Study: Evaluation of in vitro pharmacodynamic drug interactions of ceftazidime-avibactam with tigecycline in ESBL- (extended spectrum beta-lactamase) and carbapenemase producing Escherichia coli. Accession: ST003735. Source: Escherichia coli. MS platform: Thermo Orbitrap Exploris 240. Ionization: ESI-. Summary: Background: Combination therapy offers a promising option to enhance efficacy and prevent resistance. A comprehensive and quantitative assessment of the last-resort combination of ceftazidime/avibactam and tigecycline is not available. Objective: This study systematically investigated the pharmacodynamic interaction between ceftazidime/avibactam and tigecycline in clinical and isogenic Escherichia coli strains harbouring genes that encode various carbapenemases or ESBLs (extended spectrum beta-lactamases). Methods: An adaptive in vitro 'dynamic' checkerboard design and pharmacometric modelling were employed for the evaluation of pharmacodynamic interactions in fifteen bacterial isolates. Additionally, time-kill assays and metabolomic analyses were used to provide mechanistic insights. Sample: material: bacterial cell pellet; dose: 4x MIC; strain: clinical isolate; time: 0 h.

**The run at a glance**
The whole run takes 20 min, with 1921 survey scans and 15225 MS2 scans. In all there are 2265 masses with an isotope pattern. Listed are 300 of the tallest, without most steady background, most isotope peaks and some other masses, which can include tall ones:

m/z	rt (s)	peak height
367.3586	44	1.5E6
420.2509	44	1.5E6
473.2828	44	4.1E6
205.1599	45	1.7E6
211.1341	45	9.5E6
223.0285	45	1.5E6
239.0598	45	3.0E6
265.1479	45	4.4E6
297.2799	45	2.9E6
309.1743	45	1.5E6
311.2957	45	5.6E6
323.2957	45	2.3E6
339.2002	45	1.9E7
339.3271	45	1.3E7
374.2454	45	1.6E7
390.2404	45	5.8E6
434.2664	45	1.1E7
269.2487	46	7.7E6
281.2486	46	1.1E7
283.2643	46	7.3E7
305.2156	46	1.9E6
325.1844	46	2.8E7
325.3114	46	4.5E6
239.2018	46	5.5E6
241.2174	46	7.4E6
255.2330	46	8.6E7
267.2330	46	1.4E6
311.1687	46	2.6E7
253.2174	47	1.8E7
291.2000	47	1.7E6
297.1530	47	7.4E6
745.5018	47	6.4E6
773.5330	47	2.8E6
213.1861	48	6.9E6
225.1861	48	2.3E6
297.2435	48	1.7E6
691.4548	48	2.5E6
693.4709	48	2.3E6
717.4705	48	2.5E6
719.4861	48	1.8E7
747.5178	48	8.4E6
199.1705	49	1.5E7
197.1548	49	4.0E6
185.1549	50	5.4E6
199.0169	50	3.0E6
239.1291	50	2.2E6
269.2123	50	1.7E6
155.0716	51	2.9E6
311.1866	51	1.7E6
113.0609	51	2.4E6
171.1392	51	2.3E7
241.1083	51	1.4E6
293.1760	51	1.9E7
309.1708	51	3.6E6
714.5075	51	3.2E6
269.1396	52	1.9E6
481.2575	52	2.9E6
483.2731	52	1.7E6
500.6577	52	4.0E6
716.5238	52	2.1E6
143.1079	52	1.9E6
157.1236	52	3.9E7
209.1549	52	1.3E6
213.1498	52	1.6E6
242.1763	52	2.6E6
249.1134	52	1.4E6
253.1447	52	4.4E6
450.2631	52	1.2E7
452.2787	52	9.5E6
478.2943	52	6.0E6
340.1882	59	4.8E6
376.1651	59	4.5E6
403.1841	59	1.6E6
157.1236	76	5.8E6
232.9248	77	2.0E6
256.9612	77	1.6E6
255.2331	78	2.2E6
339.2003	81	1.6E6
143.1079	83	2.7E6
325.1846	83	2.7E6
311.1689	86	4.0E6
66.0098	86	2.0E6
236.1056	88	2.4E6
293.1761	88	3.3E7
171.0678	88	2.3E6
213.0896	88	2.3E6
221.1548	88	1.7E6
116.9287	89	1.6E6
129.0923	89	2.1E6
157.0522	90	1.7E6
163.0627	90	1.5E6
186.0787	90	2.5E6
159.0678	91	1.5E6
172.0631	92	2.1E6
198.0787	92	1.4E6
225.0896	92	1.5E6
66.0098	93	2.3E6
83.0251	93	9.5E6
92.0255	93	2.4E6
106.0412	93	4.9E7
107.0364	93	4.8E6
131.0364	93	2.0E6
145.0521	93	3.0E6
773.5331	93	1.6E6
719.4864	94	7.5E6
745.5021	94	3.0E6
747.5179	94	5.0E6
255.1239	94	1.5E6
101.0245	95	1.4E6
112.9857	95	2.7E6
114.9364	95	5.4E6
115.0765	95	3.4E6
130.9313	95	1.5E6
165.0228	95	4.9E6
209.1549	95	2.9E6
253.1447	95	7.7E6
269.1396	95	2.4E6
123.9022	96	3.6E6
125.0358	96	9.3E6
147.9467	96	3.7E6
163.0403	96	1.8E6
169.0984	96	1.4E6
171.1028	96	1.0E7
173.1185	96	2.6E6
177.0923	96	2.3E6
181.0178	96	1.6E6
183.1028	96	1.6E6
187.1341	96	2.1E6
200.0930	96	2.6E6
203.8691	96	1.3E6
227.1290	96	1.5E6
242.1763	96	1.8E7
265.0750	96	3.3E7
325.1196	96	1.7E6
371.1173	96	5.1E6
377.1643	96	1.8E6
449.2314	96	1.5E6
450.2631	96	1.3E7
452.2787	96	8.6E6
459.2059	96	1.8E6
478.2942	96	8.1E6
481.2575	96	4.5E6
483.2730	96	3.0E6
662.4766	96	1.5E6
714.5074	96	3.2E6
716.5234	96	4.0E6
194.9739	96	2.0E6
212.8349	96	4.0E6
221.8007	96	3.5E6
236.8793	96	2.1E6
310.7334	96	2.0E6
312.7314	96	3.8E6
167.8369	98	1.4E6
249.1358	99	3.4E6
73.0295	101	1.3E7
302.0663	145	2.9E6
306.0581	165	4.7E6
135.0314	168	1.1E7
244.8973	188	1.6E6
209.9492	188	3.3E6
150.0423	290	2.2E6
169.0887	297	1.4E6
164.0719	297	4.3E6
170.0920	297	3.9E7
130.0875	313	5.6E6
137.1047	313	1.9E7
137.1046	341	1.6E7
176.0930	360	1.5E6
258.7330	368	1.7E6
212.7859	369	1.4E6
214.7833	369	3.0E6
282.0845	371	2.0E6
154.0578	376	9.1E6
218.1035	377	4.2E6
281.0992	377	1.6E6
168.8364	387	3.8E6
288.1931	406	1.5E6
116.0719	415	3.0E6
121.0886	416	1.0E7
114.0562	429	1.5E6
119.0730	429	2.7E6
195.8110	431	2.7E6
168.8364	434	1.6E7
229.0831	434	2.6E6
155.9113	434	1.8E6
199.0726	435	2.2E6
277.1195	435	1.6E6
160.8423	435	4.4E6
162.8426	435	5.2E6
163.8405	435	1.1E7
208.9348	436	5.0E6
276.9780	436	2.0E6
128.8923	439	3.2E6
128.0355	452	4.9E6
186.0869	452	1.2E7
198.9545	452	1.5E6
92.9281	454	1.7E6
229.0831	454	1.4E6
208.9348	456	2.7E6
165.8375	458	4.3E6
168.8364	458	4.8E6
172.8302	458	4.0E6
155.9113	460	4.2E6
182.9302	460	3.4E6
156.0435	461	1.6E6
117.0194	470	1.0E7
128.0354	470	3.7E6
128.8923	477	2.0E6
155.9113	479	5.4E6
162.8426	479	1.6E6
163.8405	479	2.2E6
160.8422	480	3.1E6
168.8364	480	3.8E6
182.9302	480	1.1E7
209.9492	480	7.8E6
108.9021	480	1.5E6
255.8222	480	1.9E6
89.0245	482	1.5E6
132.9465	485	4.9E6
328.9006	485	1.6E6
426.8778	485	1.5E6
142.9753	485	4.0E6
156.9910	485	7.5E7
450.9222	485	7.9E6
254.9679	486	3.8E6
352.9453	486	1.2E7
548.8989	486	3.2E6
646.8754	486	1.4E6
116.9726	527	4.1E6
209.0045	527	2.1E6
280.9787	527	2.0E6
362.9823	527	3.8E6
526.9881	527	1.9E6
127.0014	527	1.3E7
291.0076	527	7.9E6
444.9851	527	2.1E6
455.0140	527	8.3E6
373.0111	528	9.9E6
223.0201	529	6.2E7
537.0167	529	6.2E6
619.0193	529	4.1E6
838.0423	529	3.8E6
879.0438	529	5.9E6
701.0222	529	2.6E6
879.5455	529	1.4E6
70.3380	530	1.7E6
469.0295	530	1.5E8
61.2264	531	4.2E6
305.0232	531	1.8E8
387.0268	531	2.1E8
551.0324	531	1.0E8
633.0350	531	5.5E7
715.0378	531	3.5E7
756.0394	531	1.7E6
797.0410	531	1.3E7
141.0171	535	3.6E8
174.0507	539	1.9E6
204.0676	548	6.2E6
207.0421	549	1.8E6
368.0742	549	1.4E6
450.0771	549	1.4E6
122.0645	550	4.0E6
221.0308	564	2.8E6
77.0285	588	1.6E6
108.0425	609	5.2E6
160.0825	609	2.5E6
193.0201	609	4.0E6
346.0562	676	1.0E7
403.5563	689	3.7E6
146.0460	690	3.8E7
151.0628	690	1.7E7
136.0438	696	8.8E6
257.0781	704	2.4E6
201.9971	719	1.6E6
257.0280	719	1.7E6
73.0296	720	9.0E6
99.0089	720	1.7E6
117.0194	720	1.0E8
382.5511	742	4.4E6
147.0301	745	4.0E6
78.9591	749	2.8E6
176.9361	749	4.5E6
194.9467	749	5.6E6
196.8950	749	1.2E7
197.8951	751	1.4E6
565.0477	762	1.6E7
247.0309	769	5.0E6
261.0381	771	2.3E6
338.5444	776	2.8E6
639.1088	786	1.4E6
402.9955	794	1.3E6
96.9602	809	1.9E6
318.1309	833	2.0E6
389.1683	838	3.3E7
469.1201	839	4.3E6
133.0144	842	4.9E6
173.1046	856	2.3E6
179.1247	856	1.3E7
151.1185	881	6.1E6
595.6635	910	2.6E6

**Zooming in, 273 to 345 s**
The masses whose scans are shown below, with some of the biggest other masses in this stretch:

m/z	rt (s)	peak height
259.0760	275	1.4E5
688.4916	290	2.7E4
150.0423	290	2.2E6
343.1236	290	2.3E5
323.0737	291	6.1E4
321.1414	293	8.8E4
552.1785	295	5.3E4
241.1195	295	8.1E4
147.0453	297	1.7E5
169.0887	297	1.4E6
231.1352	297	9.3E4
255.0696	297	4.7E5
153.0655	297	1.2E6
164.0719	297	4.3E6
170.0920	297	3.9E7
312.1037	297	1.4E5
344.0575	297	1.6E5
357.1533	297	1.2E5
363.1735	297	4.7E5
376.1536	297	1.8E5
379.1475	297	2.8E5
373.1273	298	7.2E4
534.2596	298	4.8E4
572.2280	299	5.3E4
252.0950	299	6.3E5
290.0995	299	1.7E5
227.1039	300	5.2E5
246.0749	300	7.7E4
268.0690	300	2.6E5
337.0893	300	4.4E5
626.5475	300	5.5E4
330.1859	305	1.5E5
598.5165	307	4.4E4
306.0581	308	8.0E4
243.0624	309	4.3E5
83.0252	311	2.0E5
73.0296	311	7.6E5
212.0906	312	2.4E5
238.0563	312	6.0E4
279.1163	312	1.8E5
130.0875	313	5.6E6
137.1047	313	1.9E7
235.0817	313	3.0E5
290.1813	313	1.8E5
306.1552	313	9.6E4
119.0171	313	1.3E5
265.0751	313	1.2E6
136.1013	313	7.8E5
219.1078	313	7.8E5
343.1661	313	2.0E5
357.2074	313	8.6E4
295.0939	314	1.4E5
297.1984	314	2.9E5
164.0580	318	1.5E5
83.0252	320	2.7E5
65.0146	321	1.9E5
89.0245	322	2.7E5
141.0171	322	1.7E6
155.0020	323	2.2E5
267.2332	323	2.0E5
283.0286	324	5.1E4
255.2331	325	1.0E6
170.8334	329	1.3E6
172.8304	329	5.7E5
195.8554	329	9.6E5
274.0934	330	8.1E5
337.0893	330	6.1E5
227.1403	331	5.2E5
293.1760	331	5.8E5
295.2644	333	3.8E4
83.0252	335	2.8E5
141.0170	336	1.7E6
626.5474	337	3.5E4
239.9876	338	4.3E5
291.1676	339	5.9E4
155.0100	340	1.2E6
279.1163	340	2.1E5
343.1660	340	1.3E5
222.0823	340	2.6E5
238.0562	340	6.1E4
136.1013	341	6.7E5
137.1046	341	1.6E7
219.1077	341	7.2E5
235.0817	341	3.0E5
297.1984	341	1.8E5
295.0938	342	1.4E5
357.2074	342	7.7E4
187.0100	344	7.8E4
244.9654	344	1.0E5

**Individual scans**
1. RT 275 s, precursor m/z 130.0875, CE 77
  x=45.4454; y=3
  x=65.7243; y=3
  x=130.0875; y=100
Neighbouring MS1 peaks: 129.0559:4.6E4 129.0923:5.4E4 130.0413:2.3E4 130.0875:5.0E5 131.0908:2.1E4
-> Composition C6H12NO2-; not identified further. A better scan would help confirm this.

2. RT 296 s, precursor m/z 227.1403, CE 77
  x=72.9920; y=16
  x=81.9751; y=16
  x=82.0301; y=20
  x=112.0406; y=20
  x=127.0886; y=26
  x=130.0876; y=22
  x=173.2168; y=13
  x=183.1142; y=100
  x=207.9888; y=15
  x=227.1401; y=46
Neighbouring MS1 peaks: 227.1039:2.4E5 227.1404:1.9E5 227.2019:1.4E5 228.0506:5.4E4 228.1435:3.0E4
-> Composition C11H19N2O3-; not identified further.
Peaks:
- 82.0301 C4H4NO-
- 112.0406 C5H6NO2-
- 127.0886 C6H11N2O-
- 130.0876 C6H12NO2-
- 183.1142 C9H15N2O2-
- 227.1401 C11H19N2O3- (precursor)

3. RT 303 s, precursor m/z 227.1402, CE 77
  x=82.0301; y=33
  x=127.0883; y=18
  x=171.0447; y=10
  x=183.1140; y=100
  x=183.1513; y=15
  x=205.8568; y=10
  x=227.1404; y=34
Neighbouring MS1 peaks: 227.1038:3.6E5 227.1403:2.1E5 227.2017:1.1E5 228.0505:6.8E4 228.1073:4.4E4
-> Composition C11H19N2O3-; not identified further.
Peaks:
- 82.0301 C4H4NO-
- 127.0883 C6H11N2O-
- 183.1140 C9H15N2O2-
- 183.1513 C10H19N2O-
- 227.1404 C11H19N2O3- (precursor)

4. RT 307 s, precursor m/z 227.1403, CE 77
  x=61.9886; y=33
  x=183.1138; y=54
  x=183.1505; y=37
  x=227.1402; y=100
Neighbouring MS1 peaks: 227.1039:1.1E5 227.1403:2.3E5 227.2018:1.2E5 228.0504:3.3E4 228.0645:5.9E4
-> Composition C11H19N2O3-; not identified further.
Peaks:
- 183.1138 C9H15N2O2-
- 183.1505 C10H19N2O-
- 227.1402 C11H19N2O3- (precursor)

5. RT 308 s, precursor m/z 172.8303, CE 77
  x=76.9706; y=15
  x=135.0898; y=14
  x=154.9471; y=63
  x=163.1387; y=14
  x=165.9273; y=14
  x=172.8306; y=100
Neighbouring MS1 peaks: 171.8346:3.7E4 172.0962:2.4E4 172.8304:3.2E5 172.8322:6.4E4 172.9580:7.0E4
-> Likely inorganic or metal-containing ion.

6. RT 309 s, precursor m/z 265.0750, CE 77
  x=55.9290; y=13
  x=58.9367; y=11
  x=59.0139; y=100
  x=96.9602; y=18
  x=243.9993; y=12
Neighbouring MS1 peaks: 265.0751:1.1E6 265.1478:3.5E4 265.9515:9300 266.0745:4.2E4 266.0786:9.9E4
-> Tentative composition C10H17O6S-. A better scan would help confirm this.
Peaks:
- 59.0139 C2H3O2-
- 96.9602 HO4S-

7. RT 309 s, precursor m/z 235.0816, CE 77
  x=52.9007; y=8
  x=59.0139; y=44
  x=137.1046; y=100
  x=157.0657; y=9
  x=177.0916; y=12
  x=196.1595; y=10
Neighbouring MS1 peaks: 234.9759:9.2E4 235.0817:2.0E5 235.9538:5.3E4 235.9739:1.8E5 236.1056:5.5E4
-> Losses from the precursor: H3PO4 to 137.1046.

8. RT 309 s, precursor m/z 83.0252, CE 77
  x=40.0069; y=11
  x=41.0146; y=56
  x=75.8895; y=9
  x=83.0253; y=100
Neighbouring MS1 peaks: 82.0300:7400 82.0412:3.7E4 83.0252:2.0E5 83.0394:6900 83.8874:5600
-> Composition C3H3N2O-; not identified further.
Structure candidates for C3H4N2O [M-H]-, most likely first:
- 1,3-Dihydroimidazol-2-one, O=c1[nH]cc[nH]1, p=11%
- other, p=89%

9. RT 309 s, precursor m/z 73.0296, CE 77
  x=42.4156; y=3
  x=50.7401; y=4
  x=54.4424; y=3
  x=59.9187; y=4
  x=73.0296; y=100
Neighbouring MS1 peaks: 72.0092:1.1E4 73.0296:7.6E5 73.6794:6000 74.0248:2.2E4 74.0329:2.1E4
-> Composition C3H5O2-; not identified further. A better scan would help confirm this.

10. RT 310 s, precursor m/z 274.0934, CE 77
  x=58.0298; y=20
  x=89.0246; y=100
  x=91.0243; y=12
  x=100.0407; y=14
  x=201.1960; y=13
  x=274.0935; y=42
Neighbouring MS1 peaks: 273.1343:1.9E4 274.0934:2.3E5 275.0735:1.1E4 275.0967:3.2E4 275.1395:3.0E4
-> Tentatively CC(O)=NC1C2OCC(O2)C(O)C1OC(C)C(=O)O (C11H17NO7, [M-H]-).
Structure candidates for C11H17NO7 [M-H]-, most likely first:
- CC(O)=NC1C2OCC(O2)C(O)C1OC(C)C(=O)O, p=62%
- CC(=O)NC1C2COC(O2)C(O)C1OC(C)C(=O)O, p=6%
- other, p=32%
Peaks:
- 58.0298 C2H4NO-
- 89.0246 C3H5O3-
- 100.0407 C4H6NO2-
- 274.0935 C11H16NO7- (precursor)

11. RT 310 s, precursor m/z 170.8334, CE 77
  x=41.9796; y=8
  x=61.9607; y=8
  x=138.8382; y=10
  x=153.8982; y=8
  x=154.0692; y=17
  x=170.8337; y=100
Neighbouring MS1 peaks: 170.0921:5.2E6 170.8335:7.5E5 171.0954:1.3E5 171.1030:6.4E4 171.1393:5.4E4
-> Likely inorganic or metal-containing ion.

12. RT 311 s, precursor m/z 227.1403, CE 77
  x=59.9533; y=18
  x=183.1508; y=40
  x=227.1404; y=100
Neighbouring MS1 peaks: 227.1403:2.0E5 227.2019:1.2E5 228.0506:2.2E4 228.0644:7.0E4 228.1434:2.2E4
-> Composition C11H19N2O3-; not identified further. A better scan would help confirm this.
Peaks:
- 183.1508 C10H19N2O-
- 227.1404 C11H19N2O3- (precursor)

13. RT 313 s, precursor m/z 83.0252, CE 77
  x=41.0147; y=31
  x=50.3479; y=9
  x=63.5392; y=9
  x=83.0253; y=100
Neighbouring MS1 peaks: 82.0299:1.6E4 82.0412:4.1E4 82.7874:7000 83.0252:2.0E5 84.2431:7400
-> Composition C3H3N2O-; not identified further. A better scan would help confirm this.
Structure candidates for C3H4N2O [M-H]-, most likely first:
- 1,3-Dihydroimidazol-2-one, O=c1[nH]cc[nH]1, p=26%
- 4H-1,3-oxazol-5-imine, N=C1CN=CO1, p=5%
- Cyanoacetamide, N#CCC(N)=O, p=4%
- other, p=65%

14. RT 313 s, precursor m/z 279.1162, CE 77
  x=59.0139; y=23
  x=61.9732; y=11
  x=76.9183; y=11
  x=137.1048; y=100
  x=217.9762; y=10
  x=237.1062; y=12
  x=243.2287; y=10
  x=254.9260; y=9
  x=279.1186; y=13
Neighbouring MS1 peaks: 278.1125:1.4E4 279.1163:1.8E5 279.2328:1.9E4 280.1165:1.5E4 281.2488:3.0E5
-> Losses from the precursor: C2H2O to 237.1062.

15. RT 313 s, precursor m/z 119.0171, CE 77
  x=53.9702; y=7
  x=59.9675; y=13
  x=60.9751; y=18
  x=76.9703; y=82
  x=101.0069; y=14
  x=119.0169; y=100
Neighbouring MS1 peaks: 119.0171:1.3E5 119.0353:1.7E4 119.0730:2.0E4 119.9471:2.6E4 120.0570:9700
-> Tentative composition C4H7O2S-.
Peaks:
- 60.9751 CHOS-
- 76.9703 CHO2S-
- 101.0069 C4H5OS-
- 119.0169 C4H7O2S- (precursor)

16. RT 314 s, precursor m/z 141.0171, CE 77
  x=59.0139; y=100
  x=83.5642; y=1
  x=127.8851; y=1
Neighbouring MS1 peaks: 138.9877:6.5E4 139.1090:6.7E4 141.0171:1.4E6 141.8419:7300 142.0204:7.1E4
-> Tentative composition C4H6NaO4-. This ion alone may not settle the call.
Peaks:
- 59.0139 C2H3O2-

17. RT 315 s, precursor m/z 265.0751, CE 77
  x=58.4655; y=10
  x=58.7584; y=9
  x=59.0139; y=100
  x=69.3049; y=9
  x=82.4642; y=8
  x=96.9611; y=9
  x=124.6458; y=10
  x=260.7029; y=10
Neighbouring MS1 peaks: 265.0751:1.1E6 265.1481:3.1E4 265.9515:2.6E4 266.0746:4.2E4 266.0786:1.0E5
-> Likely formula C10H18O6S ([M-H]-, ion C10H17O6S-). A better scan would help confirm this.
Peaks:
- 59.0139 C2H3O2-
- 96.9611 HO4S-

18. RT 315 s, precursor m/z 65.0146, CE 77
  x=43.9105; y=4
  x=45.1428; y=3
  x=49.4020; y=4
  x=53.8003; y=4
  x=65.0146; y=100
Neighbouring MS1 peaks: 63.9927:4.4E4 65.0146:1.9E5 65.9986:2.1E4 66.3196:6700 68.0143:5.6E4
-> Tentative composition C3HN2-. A better scan would help confirm this.

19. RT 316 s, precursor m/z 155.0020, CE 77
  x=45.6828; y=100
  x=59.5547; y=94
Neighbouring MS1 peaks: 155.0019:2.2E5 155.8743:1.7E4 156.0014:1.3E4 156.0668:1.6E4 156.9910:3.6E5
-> Tentative composition C3H7O5S-. This ion alone may not settle the call. Some main peaks are unassigned, so the spectrum may be mixed.

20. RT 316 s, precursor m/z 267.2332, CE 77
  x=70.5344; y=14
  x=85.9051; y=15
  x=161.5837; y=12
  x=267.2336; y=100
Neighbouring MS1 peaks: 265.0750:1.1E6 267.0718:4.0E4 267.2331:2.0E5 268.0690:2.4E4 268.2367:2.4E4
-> Tentative composition C17H31O2-. A better scan would help confirm this.

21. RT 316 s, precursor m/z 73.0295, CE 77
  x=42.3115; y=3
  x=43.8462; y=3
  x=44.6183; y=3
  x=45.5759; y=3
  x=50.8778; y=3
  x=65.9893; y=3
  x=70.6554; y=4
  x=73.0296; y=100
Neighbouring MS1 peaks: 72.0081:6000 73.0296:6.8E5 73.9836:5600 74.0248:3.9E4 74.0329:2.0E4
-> Composition C3H5O2-; not identified further. A better scan would help confirm this.

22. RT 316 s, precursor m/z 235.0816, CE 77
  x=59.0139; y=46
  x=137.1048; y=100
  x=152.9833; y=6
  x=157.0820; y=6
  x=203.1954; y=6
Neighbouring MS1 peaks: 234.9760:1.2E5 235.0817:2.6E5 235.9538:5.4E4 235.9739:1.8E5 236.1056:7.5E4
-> Losses from the precursor: H3PO4 to 137.1048.

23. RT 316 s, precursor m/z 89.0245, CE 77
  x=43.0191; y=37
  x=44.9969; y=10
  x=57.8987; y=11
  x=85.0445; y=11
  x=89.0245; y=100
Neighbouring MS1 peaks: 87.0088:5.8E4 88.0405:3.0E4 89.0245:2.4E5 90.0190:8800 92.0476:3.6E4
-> Composition C3H5O3-; not identified further. May be an in-source fragment.
Peaks:
- 43.0191 C2H3O-
- 89.0245 C3H5O3- (precursor)

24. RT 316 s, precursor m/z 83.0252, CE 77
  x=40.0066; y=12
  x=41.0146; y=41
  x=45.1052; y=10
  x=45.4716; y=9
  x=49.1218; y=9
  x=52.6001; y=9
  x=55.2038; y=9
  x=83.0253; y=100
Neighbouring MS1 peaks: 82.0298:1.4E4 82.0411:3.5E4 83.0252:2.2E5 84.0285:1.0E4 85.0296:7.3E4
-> Likely formula C3H4N2O ([M-H]-, ion C3H3N2O-).
Structure candidates for C3H4N2O [M-H]-, most likely first:
- N-cyanoacetamide, CC(=O)NC#N, p=45%
- other, p=55%

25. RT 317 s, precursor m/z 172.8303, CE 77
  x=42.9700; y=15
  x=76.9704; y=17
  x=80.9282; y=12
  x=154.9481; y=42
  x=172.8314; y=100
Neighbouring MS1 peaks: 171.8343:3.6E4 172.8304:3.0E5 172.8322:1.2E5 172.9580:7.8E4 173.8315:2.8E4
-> Likely inorganic or metal-containing ion.

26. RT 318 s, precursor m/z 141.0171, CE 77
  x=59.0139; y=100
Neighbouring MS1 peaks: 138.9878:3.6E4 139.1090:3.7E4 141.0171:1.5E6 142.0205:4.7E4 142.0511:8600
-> Tentative composition C4H6NaO4-. This ion alone may not settle the call.
Peaks:
- 59.0139 C2H3O2-

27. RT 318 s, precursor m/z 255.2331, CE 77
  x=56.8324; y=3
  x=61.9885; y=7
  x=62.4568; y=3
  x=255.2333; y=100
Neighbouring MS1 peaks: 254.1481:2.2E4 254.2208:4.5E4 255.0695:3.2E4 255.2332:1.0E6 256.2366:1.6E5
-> Composition C16H31O2-; not identified further. A better scan would help confirm this.

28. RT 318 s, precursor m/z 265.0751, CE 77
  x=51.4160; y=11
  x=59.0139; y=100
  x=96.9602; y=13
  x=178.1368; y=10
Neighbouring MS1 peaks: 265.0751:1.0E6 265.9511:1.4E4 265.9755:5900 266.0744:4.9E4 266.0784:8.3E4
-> Tentative composition C10H17O6S-.
Peaks:
- 59.0139 C2H3O2-
- 96.9602 HO4S-

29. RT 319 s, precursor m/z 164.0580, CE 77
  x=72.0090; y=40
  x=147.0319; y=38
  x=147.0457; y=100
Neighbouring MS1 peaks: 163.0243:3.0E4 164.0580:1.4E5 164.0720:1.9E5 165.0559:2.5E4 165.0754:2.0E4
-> Composition C6H6N5O-; not identified further. A better scan would help confirm this. The spectrum may be mixed.

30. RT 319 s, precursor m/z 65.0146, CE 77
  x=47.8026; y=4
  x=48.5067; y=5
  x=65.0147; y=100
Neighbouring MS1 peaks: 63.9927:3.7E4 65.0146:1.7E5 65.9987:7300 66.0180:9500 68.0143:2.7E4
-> Tentative composition C3HN2-. A better scan would help confirm this.

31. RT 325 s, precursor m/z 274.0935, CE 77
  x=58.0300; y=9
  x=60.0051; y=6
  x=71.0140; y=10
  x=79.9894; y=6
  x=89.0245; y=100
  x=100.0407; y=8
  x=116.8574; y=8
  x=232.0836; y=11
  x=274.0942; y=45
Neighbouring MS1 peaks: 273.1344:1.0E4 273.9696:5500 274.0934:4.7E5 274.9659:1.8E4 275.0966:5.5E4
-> Likely formula C11H17NO7 ([M-H]-, ion C11H16NO7-).
Structure candidates for C11H17NO7 [M-H]-, most likely first:
- CC(O)=NC1C2OCC(O2)C(O)C1OC(C)C(=O)O, p=43%
- CC(=O)NC1C2COC(O2)C(O)C1OC(C)C(=O)O, p=6%
- other, p=51%
Peaks:
- 58.0300 C2H4NO-
- 71.0140 C3H3O2-
- 89.0245 C3H5O3-
- 100.0407 C4H6NO2-
- 232.0836 C9H14NO6-
- 274.0942 C11H16NO7- (precursor)

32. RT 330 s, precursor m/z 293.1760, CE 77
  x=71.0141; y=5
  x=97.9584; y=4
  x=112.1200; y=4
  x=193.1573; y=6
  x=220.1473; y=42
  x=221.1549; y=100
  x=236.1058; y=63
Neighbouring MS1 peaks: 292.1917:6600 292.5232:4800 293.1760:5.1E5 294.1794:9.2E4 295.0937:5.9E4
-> Composition C17H25O4-; not identified further.
Peaks:
- 71.0141 C3H3O2-
- 220.1473 C14H20O2-•
- 221.1549 C14H21O2-
- 236.1058 C13H16O4-•

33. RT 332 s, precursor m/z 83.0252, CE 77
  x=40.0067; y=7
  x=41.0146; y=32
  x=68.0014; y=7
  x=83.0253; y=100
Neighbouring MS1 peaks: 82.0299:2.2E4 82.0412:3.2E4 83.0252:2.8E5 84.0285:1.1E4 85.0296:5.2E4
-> Likely formula C3H4N2O ([M-H]-, ion C3H3N2O-).
Structure candidates for C3H4N2O [M-H]-, most likely first:
- N-cyanoacetamide, CC(=O)NC#N, p=43%
- other, p=57%
Peaks:
- 68.0014 C2N2O-•
- 83.0253 C3H3N2O- (precursor)

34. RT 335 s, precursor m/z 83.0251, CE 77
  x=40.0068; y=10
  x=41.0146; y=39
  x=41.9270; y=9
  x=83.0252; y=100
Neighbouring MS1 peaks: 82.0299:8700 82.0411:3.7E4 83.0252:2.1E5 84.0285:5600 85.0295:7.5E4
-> Composition C3H3N2O-; not identified further.
Structure candidates for C3H4N2O [M-H]-, most likely first:
- 1,3-Dihydroimidazol-2-one, O=c1[nH]cc[nH]1, p=11%
- other, p=89%

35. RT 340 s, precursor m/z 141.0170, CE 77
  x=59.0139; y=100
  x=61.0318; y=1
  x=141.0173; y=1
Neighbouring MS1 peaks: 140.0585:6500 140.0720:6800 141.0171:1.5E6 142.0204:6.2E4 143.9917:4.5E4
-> Tentative composition C4H6NaO4-. This ion alone may not settle the call.
Peaks:
- 59.0139 C2H3O2-
- 141.0173 C4H6NaO4- (precursor)

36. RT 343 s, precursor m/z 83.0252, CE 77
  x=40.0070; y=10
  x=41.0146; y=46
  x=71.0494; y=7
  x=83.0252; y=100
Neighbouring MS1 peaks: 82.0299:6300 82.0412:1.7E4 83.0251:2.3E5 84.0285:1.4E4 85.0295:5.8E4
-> Composition C3H3N2O-; not identified further.
Structure candidates for C3H4N2O [M-H]-, most likely first:
- 1,3-Dihydroimidazol-2-one, O=c1[nH]cc[nH]1, p=22%
- Cyanoacetamide, N#CCC(N)=O, p=3%
- other, p=75%

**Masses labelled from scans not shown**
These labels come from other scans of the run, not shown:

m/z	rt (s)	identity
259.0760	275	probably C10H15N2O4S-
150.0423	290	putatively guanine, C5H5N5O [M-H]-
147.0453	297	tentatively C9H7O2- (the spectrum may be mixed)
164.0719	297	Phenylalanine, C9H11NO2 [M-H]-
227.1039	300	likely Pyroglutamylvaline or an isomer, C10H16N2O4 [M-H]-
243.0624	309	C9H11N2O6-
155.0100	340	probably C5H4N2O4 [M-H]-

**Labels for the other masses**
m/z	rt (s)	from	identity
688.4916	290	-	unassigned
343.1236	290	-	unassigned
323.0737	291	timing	probably [2M+Na-2H]- of the molecule that gives 150.0423 (putatively guanine)
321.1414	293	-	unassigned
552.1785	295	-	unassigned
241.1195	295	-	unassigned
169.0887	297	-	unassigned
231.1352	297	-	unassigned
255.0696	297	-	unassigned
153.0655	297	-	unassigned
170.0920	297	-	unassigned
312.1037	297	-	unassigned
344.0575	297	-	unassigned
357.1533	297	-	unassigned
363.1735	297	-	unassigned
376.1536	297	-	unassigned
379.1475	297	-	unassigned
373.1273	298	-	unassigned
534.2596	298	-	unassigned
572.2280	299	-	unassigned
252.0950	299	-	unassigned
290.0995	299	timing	probably [M+NO3]- of the molecule that gives 227.1039 (likely Pyroglutamylvaline or an isomer)
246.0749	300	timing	probably [M-H+CH3COONa]- of the molecule that gives 164.0719 (Phenylalanine)
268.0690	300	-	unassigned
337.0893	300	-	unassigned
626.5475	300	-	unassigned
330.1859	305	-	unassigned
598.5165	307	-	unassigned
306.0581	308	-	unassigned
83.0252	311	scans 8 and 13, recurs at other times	C3H3N2O- (perhaps background, or a peak's tail)
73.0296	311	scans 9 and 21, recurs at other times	probably C3H5O2- (perhaps background, or a peak's tail)
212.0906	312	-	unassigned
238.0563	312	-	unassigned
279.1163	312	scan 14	unassigned
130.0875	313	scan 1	probably C6H12NO2-
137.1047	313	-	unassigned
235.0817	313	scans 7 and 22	unassigned
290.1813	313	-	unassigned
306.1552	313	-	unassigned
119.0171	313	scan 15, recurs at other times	tentatively C4H7O2S- (perhaps background, or a peak's tail)
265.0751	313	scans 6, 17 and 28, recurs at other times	probably C10H18O6S [M-H]- (perhaps background, or a peak's tail)
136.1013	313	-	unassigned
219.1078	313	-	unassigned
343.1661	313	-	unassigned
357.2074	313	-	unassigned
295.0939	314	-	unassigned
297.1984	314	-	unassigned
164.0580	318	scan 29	probably C6H6N5O- (the spectrum may be mixed)
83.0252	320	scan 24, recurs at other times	probably C3H4N2O [M-H]- (perhaps background, or a peak's tail)
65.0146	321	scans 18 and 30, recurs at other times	tentatively C3HN2- (perhaps background, or a peak's tail)
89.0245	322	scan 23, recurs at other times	C3H5O3- (perhaps background, or a peak's tail)
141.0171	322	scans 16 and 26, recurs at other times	tentatively C4H6NaO4- (perhaps background, or a peak's tail)
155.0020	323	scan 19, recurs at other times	tentatively C3H7O5S- (the spectrum may be mixed) (perhaps background, or a peak's tail)
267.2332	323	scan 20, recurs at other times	tentatively C17H31O2- (perhaps background, or a peak's tail)
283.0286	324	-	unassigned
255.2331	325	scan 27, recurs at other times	probably C16H31O2- (perhaps background, or a peak's tail)
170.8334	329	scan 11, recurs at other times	probably an inorganic or metal-containing ion (perhaps background, or a peak's tail)
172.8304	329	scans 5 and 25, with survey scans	probably an isotope peak of 170.8334
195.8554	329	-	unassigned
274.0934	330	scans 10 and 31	tentatively CC(O)=NC1C2OCC(O2)C(O)C1OC(C)C(=O)O, C11H17NO7 [M-H]-
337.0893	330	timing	probably [M+NO3]- of the molecule that gives 274.0934 (tentatively CC(O)=NC1C2OCC(O2)C(O)C1OC(C)C(=O)O)
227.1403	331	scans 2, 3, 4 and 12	C11H19N2O3-
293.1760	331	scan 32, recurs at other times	C17H25O4- (perhaps background, or a peak's tail)
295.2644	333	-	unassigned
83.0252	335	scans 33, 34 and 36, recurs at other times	probably C3H4N2O [M-H]- (perhaps background, or a peak's tail)
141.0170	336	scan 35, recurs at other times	tentatively C4H6NaO4- (perhaps background, or a peak's tail)
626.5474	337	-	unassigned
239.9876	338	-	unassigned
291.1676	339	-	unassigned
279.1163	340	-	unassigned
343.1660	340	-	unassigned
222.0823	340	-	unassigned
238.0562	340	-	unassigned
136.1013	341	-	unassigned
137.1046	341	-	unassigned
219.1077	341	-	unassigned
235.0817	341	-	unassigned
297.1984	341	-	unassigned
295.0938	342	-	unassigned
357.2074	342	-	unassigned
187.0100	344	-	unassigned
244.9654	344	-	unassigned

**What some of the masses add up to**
- At 290 s, 2 masses probably come from one molecule, putatively guanine (C5H5N5O): 150.0423 [M-H]- and 323.0737 [2M+Na-2H]-.
- At 297 s, 2 masses probably come from one molecule, Phenylalanine (C9H11NO2): 164.0719 [M-H]- and 246.0749 [M-H+CH3COONa]-.
- At 300 s, 2 masses probably come from one molecule, likely Pyroglutamylvaline or an isomer (C10H16N2O4): 227.1039 [M-H]- and 290.0995 [M+NO3]-.
- At 330 s, 2 masses probably come from one molecule, tentatively CC(O)=NC1C2OCC(O2)C(O)C1OC(C)C(=O)O (C11H17NO7): 274.0934 [M-H]- and 337.0893 [M+NO3]-.